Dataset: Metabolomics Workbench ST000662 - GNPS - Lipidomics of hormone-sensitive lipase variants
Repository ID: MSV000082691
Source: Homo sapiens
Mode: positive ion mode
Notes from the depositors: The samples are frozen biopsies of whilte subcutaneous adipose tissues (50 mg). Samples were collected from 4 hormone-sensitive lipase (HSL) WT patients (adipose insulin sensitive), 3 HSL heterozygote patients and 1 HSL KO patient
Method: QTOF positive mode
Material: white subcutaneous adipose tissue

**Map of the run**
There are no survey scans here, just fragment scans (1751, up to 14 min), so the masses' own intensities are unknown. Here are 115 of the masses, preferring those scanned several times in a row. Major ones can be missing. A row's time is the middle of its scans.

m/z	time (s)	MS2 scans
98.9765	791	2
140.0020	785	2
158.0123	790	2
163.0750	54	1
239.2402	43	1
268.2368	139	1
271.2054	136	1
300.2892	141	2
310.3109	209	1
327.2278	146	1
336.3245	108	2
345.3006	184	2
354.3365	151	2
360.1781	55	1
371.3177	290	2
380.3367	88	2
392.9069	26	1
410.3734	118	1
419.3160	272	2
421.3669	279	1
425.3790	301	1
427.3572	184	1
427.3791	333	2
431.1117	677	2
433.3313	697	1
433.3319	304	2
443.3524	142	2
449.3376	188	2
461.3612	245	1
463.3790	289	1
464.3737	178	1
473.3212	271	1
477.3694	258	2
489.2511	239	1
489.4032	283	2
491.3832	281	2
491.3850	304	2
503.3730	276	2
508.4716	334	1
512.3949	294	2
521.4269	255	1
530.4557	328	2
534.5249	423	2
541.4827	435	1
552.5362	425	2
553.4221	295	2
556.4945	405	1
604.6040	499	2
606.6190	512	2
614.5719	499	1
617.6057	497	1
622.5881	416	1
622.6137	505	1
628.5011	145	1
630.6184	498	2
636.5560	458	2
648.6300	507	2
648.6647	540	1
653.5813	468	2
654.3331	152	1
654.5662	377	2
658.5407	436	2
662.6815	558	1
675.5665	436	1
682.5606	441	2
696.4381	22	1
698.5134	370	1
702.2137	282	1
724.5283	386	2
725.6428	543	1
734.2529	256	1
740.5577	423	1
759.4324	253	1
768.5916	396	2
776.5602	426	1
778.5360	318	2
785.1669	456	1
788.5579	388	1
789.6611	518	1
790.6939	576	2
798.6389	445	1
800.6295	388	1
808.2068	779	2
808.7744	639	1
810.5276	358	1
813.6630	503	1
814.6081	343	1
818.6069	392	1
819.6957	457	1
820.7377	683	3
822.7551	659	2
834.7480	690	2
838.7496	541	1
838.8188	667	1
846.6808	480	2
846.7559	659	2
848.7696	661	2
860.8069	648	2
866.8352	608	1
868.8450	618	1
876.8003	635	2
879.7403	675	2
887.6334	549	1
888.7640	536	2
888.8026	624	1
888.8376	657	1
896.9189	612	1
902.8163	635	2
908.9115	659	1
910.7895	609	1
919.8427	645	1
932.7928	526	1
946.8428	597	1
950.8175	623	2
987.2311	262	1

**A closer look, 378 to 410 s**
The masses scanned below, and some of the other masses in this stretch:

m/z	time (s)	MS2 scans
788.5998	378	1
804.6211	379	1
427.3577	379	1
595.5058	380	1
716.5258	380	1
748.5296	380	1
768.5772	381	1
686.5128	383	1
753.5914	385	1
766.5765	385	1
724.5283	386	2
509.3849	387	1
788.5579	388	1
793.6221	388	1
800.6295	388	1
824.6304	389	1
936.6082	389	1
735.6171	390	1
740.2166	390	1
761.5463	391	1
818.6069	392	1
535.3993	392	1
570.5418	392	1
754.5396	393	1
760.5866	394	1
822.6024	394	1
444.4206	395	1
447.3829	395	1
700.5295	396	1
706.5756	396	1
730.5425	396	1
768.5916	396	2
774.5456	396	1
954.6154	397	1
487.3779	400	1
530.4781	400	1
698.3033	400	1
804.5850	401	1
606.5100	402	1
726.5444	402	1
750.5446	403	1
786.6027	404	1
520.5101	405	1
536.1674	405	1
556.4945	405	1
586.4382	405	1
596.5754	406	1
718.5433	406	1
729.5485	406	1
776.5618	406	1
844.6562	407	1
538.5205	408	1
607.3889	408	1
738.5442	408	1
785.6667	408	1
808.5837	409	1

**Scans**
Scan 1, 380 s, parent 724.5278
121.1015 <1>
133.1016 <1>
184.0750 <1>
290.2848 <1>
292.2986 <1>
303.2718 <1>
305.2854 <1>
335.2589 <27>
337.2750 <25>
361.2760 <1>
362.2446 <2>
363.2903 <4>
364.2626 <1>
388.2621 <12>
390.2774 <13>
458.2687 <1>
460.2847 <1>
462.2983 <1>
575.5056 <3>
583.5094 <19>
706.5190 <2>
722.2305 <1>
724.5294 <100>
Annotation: C41H75NO7P+; most likely C41H74NO7P as [M+H]+. No structure assigned. Estimated probability 0.98. Class: Glycerophospholipids.
Assigned peaks: 335.2589: C21H35O3+; 337.2750: C21H37O3+; 361.2760: C23H37O3+; 362.2446: C18H37NO4P+; 363.2903: C23H39O3+; 458.2687: C23H41NO6P+; 460.2847: C23H43NO6P+; 575.5056: C37H67O4+; 583.5094: C39H67O3+; 706.5190: C41H73NO6P+ (H2O lost); 724.5294: precursor

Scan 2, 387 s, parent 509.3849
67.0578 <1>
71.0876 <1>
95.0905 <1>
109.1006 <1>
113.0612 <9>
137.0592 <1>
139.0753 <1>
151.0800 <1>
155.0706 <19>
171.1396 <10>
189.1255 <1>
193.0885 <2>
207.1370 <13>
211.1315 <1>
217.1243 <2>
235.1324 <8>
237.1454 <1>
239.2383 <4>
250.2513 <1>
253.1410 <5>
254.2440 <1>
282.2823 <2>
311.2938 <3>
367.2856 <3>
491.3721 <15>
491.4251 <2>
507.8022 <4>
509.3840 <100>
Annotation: C30H53O6+; most likely C30H52O6 as [M+H]+. No structure assigned. Estimated probability 0.79.
Assigned peaks: 109.1006: C8H13+; 137.0592: C8H9O2+; 139.0753: C8H11O2+; 155.0706: C8H11O3+; 171.1396: C10H19O2+; 207.1370: C13H19O2+; 217.1243: C14H17O2+; 235.1324: C14H19O3+; 239.2383: C16H31O+; 311.2938: C20H39O2+; 367.2856: C22H39O4+; 491.3721: C30H51O5+ (H2O lost); 509.3840: precursor

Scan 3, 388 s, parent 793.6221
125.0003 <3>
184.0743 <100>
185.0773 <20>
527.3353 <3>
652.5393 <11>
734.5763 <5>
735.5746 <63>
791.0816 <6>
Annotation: Tentatively the lipid SM 41:5;O2 (C46H85N2O6P, [M+H]+). Estimated probability 0.65.
Assigned peaks: 184.0743: C5H15NO4P+; 735.5746: C44H80O6P+ (C2H6N2 lost)

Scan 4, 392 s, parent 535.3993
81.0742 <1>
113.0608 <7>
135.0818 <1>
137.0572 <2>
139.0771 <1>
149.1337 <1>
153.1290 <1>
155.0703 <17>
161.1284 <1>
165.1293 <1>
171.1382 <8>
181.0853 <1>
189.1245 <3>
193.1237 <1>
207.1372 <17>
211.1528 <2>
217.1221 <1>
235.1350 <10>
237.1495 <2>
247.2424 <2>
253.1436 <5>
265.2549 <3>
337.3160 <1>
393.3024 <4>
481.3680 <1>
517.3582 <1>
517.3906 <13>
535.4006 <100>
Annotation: C32H55O6+; most likely C32H54O6 as [M+H]+. No structure assigned. Estimated probability 0.88.
Assigned peaks: 113.0608: C6H9O2+; 135.0818: C9H11O+; 149.1337: C11H17+; 155.0703: C8H11O3+; 171.1382: C10H19O2+; 181.0853: C10H13O3+; 193.1237: C12H17O2+; 207.1372: C13H19O2+; 217.1221: C14H17O2+; 235.1350: C14H19O3+; 237.1495: C14H21O3+; 247.2424: C18H31+; 253.1436: C14H21O4+; 265.2549: C18H33O+; 393.3024: C24H41O4+; 517.3906: C32H53O5+ (H2O lost); 535.4006: precursor

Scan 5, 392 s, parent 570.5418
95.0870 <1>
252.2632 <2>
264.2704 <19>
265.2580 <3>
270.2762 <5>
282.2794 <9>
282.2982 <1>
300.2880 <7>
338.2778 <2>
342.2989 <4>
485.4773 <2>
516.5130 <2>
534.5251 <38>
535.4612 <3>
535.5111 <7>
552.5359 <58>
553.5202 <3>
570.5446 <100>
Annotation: Reads as inorganic or metal-containing ion. Estimated probability 0.80.

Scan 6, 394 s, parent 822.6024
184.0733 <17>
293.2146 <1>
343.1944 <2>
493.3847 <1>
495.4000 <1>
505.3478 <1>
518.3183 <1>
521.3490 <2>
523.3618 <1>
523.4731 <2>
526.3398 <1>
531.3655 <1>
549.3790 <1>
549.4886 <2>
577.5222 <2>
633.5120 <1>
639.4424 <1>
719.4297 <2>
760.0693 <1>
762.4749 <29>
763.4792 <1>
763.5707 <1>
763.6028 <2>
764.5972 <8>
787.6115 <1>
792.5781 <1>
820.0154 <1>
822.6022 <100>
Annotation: The ion is C47H85NO8P+.

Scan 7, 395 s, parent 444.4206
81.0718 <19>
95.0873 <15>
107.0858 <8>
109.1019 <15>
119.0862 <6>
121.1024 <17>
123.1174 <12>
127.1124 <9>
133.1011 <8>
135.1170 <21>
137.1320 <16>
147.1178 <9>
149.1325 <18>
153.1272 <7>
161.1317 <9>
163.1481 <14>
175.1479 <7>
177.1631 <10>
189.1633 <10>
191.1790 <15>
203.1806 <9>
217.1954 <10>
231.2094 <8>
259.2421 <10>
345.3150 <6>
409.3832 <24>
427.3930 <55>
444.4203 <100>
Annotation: Best ion formula, uncertain: C30H54NO+. Estimated probability 0.53.
Assigned peaks: 107.0858: C8H11+; 109.1019: C8H13+; 119.0862: C9H11+; 121.1024: C9H13+; 123.1174: C9H15+; 127.1124: C8H15O+; 133.1011: C10H13+; 135.1170: C10H15+; 137.1320: C10H17+; 147.1178: C11H15+; 149.1325: C11H17+; 153.1272: C10H17O+; 161.1317: C12H17+; 163.1481: C12H19+; 175.1479: C13H19+; 177.1631: C13H21+; 189.1633: C14H21+; 191.1790: C14H23+; 203.1806: C15H23+; 217.1954: C16H25+; 259.2421: C19H31+; 345.3150: C24H41O+ (C6H13N lost); 409.3832: C30H49+ (H2O + NH3 lost); 427.3930: C30H51O+ (NH3 lost); 444.4203: precursor

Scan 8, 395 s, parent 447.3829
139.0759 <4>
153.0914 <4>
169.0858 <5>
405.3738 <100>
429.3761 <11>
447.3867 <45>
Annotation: The ion is C29H51O3+. Estimated probability 0.98.
Assigned peaks: 153.0914: C9H13O2+; 169.0858: C9H13O3+; 405.3738: C27H49O2+ (C2H2O lost); 429.3761: C29H49O2+ (H2O lost); 447.3867: precursor

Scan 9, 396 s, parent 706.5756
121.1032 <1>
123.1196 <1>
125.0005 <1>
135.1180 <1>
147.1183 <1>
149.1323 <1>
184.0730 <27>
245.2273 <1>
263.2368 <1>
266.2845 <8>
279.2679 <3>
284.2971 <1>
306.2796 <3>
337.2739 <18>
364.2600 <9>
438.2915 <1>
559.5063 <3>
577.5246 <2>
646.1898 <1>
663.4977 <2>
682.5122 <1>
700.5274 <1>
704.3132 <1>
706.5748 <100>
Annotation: [M+H]+ of PC O-31:0, C39H80NO7P (rule-based lipid annotation). Sum composition; the individual chains are not resolved.
Assigned peaks: 184.0730: C5H15NO4P+; 263.2368: C18H31O+; 266.2845: C18H36N+; 279.2679: C19H35O+; 306.2796: C20H36NO+; 337.2739: C21H37O3+; 364.2600: C18H39NO4P+; 559.5063: C37H67O3+; 577.5246: C37H69O4+; 706.5748: precursor

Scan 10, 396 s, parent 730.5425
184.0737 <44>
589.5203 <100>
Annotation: The ion is C40H77NO8P+. Estimated probability 0.99.
Assigned peaks: 184.0737: C5H15NO4P+; 589.5203: C38H69O4+

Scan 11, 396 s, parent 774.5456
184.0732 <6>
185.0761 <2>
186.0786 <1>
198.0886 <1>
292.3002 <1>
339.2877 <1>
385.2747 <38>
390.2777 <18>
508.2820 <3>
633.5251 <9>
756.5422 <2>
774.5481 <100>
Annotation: The ion is C45H77NO7P+. Estimated probability 1.00. Class: Glycerophospholipids.
Assigned peaks: 184.0732: C5H15NO4P+; 508.2820: C27H43NO6P+; 633.5251: C43H69O3+; 774.5481: precursor

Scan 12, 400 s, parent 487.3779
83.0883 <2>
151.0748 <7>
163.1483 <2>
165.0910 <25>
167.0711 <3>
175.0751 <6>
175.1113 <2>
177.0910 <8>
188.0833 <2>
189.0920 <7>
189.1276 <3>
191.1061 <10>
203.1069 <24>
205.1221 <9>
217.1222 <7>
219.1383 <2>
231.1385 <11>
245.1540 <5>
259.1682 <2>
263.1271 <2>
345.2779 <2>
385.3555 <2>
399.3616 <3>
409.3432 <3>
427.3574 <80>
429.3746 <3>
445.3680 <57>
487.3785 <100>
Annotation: The ion is C31H51O4+. Estimated probability 1.00. Class: Prenol lipids.
Assigned peaks: 151.0748: C9H11O2+; 165.0910: C10H13O2+; 175.0751: C11H11O2+; 177.0910: C11H13O2+; 189.0920: C12H13O2+; 191.1061: C12H15O2+; 203.1069: C13H15O2+; 205.1221: C13H17O2+; 217.1222: C14H17O2+; 231.1385: C15H19O2+; 245.1540: C16H21O2+; 427.3574: C29H47O2+ (C2H4O2 lost); 445.3680: C29H49O3+ (C2H2O lost); 487.3785: precursor

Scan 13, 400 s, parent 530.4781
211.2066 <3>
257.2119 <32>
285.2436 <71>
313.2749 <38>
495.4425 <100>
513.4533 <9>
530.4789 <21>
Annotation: Lipid: DG 28:0 (C31H60O5, [M+NH4]+).
Assigned peaks: 257.2119: C15H29O3+; 285.2436: C17H33O3+; 313.2749: C19H37O3+; 495.4425: C31H59O4+ (H2O + NH3 lost); 513.4533: C31H61O5+ (NH3 lost); 530.4789: precursor

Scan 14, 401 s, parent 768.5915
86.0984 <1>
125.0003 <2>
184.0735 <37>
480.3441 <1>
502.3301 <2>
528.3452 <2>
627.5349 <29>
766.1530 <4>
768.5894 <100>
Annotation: Lipid: PC O-36:4 (C44H82NO7P, [M+H]+).
Assigned peaks: 125.0003: C2H6O4P+; 184.0735: C5H15NO4P+; 502.3301: C26H49NO6P+; 528.3452: C28H51NO6P+; 627.5349: C41H71O4+; 768.5894: precursor

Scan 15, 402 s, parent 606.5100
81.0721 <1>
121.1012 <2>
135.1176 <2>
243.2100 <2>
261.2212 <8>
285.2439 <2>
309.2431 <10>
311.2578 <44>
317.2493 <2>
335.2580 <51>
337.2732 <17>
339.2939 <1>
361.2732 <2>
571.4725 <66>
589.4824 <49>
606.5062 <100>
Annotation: The fragments point to diacylglycerol: DG 16:1_18:3, C37H64O5, [M+NH4]+.
Assigned peaks: 261.2212: C18H29O+; 309.2431: C19H33O3+; 311.2578: C19H35O3+; 335.2580: C21H35O3+; 337.2732: C21H37O3+; 571.4725: C37H63O4+ (H2O + NH3 lost); 589.4824: C37H65O5+ (NH3 lost); 606.5062: precursor

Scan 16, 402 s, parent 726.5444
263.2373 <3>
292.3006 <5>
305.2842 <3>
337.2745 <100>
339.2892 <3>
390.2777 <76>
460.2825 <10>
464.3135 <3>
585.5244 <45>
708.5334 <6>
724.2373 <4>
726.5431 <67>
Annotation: Lipid PE O-36:4 (C41H76NO7P, [M+H]+); chains and positions are not fixed. Estimated probability 0.99.
Assigned peaks: 292.3006: C20H38N+; 337.2745: C21H37O3+; 460.2825: C23H43NO6P+; 585.5244: C39H69O3+; 708.5334: C41H75NO6P+ (H2O lost); 726.5431: precursor

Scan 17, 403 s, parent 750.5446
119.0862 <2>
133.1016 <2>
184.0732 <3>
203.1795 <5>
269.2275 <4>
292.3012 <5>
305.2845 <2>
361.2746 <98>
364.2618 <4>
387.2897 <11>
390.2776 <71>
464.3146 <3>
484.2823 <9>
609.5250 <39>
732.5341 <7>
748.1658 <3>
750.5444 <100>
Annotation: C43H77NO7P+; most likely C43H76NO7P as [M+H]+. No structure assigned. Estimated probability 0.99. Class: Glycerophospholipids.
Assigned peaks: 203.1795: C15H23+; 269.2275: C20H29+; 292.3012: C20H38N+; 361.2746: C23H37O3+; 387.2897: C25H39O3+; 484.2823: C25H43NO6P+; 609.5250: C41H69O3+; 732.5341: C43H75NO6P+ (H2O lost); 750.5444: precursor

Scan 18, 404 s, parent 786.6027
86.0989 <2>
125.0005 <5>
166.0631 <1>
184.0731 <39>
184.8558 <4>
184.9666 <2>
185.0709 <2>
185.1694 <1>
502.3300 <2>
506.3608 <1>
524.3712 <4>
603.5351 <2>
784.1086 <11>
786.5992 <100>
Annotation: [M+H]+ of PC 36:2, C44H84NO8P (rule-based lipid annotation).
Assigned peaks: 125.0005: C2H6O4P+; 184.0731: C5H15NO4P+; 524.3712: C26H55NO7P+; 603.5351: C39H71O4+; 786.5992: precursor

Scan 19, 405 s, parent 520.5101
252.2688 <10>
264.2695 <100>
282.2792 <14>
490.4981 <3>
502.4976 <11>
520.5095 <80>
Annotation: The ion is C34H66NO2+. Estimated probability 1.00. Class: Sphingolipids.
Assigned peaks: 252.2688: C17H34N+; 264.2695: C18H34N+; 282.2792: C18H36NO+; 502.4976: C34H64NO+ (H2O lost); 520.5095: precursor

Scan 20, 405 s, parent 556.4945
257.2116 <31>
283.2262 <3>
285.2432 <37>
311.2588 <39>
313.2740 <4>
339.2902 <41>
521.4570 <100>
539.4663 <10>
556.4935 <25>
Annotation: DG 30:1, C33H62O5, [M+NH4]+; diacylglycerol by its class-specific fragments.
Assigned peaks: 257.2116: C15H29O3+; 285.2432: C17H33O3+; 311.2588: C19H35O3+; 339.2902: C21H39O3+; 521.4570: C33H61O4+ (H2O + NH3 lost); 539.4663: C33H63O5+ (NH3 lost); 556.4935: precursor

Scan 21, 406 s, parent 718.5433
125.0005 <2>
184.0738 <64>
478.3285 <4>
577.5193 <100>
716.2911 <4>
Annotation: The ion is C39H77NO8P+. Estimated probability 0.99. Class: Glycerophospholipids.
Assigned peaks: 184.0738: C5H15NO4P+; 478.3285: C24H49NO6P+; 577.5193: C37H69O4+

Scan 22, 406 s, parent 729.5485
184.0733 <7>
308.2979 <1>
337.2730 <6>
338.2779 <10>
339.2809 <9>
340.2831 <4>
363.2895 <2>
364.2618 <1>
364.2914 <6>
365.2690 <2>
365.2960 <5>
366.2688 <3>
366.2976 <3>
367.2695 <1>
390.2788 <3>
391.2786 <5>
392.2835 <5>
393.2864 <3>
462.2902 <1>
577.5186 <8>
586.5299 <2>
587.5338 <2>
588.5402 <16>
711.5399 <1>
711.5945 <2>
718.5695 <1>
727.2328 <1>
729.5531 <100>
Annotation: Best ion formula, uncertain: C40H78N2O7P+. This ion alone may not settle the call. Estimated probability 0.56.
Assigned peaks: 184.0733: C5H15NO4P+; 308.2979: C20H38NO+; 363.2895: C23H39O3+; 365.2690: C22H37O4+; 729.5531: precursor

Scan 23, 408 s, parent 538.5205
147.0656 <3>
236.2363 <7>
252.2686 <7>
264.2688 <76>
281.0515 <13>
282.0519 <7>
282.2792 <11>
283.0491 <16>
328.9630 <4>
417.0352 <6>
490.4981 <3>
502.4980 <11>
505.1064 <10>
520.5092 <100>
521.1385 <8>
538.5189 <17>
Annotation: Fragments are those of a ceramide. Mass fits Cer 18:1;O2/16:0, C34H67NO3, as [M+H]+.
Assigned peaks: 236.2363: C16H30N+; 252.2686: C17H34N+; 264.2688: C18H34N+; 282.2792: C18H36NO+; 502.4980: C34H64NO+ (2 H2O lost); 520.5092: C34H66NO2+ (H2O lost); 538.5189: precursor

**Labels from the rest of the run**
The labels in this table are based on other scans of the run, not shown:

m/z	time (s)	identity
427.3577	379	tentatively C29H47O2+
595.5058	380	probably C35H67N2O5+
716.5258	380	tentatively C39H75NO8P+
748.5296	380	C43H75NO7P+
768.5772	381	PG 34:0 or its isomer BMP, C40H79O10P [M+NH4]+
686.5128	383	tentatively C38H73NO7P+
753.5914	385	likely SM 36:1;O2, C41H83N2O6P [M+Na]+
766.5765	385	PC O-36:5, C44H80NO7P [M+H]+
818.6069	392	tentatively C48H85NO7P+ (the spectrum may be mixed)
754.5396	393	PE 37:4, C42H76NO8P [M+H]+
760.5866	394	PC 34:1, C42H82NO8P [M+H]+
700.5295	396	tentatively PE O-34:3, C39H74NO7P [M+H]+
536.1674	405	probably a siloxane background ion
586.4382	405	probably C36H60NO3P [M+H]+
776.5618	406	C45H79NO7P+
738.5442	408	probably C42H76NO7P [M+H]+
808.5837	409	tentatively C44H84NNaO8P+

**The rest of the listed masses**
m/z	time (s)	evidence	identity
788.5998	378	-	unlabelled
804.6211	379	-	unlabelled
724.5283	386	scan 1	probably C41H74NO7P [M+H]+
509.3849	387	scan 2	probably C30H52O6 [M+H]+
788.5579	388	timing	probably [M+Na]+ of the molecule that gives 766.5765 (PC O-36:5)
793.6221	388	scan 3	tentatively SM 41:5;O2, C46H85N2O6P [M+H]+
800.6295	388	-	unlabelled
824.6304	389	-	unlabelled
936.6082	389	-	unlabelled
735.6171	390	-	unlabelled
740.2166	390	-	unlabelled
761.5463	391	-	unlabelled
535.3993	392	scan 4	probably C32H54O6 [M+H]+
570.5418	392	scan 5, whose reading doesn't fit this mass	unlabelled
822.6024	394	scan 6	probably C47H85NO8P+
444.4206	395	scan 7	tentatively C30H54NO+
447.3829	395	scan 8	C29H51O3+
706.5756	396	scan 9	PC O-31:0, C39H80NO7P [M+H]+
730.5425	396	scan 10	C40H77NO8P+
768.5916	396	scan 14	PC O-36:4, C44H82NO7P [M+H]+
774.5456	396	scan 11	C45H77NO7P+
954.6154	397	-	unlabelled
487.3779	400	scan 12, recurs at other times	C31H51O4+ (perhaps background, or a peak's tail)
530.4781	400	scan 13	DG 28:0, C31H60O5 [M+NH4]+
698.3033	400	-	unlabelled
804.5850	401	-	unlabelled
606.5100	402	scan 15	DG 16:1_18:3, C37H64O5 [M+NH4]+
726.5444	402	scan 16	PE O-36:4, C41H76NO7P [M+H]+
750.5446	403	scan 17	probably C43H76NO7P [M+H]+
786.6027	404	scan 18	PC 36:2, C44H84NO8P [M+H]+
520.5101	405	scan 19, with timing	probably [M+H-H2O]+ of the molecule that gives 538.5205 (Cer 18:1;O2/16:0)
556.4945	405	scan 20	DG 30:1, C33H62O5 [M+NH4]+
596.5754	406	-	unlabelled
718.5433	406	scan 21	C39H77NO8P+
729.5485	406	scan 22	tentatively C40H78N2O7P+
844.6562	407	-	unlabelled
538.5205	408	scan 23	Cer 18:1;O2/16:0, C34H67NO3 [M+H]+
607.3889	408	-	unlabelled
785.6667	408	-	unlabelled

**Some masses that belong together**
- At 385 s, 2 masses probably come from one molecule, PC O-36:5 (C44H80NO7P): 766.5765 [M+H]+ and 788.5579 [M+Na]+.
- At 408 s, 2 masses probably come from one molecule, Cer 18:1;O2/16:0 (C34H67NO3): 538.5205 [M+H]+ and 520.5101 [M+H-H2O]+.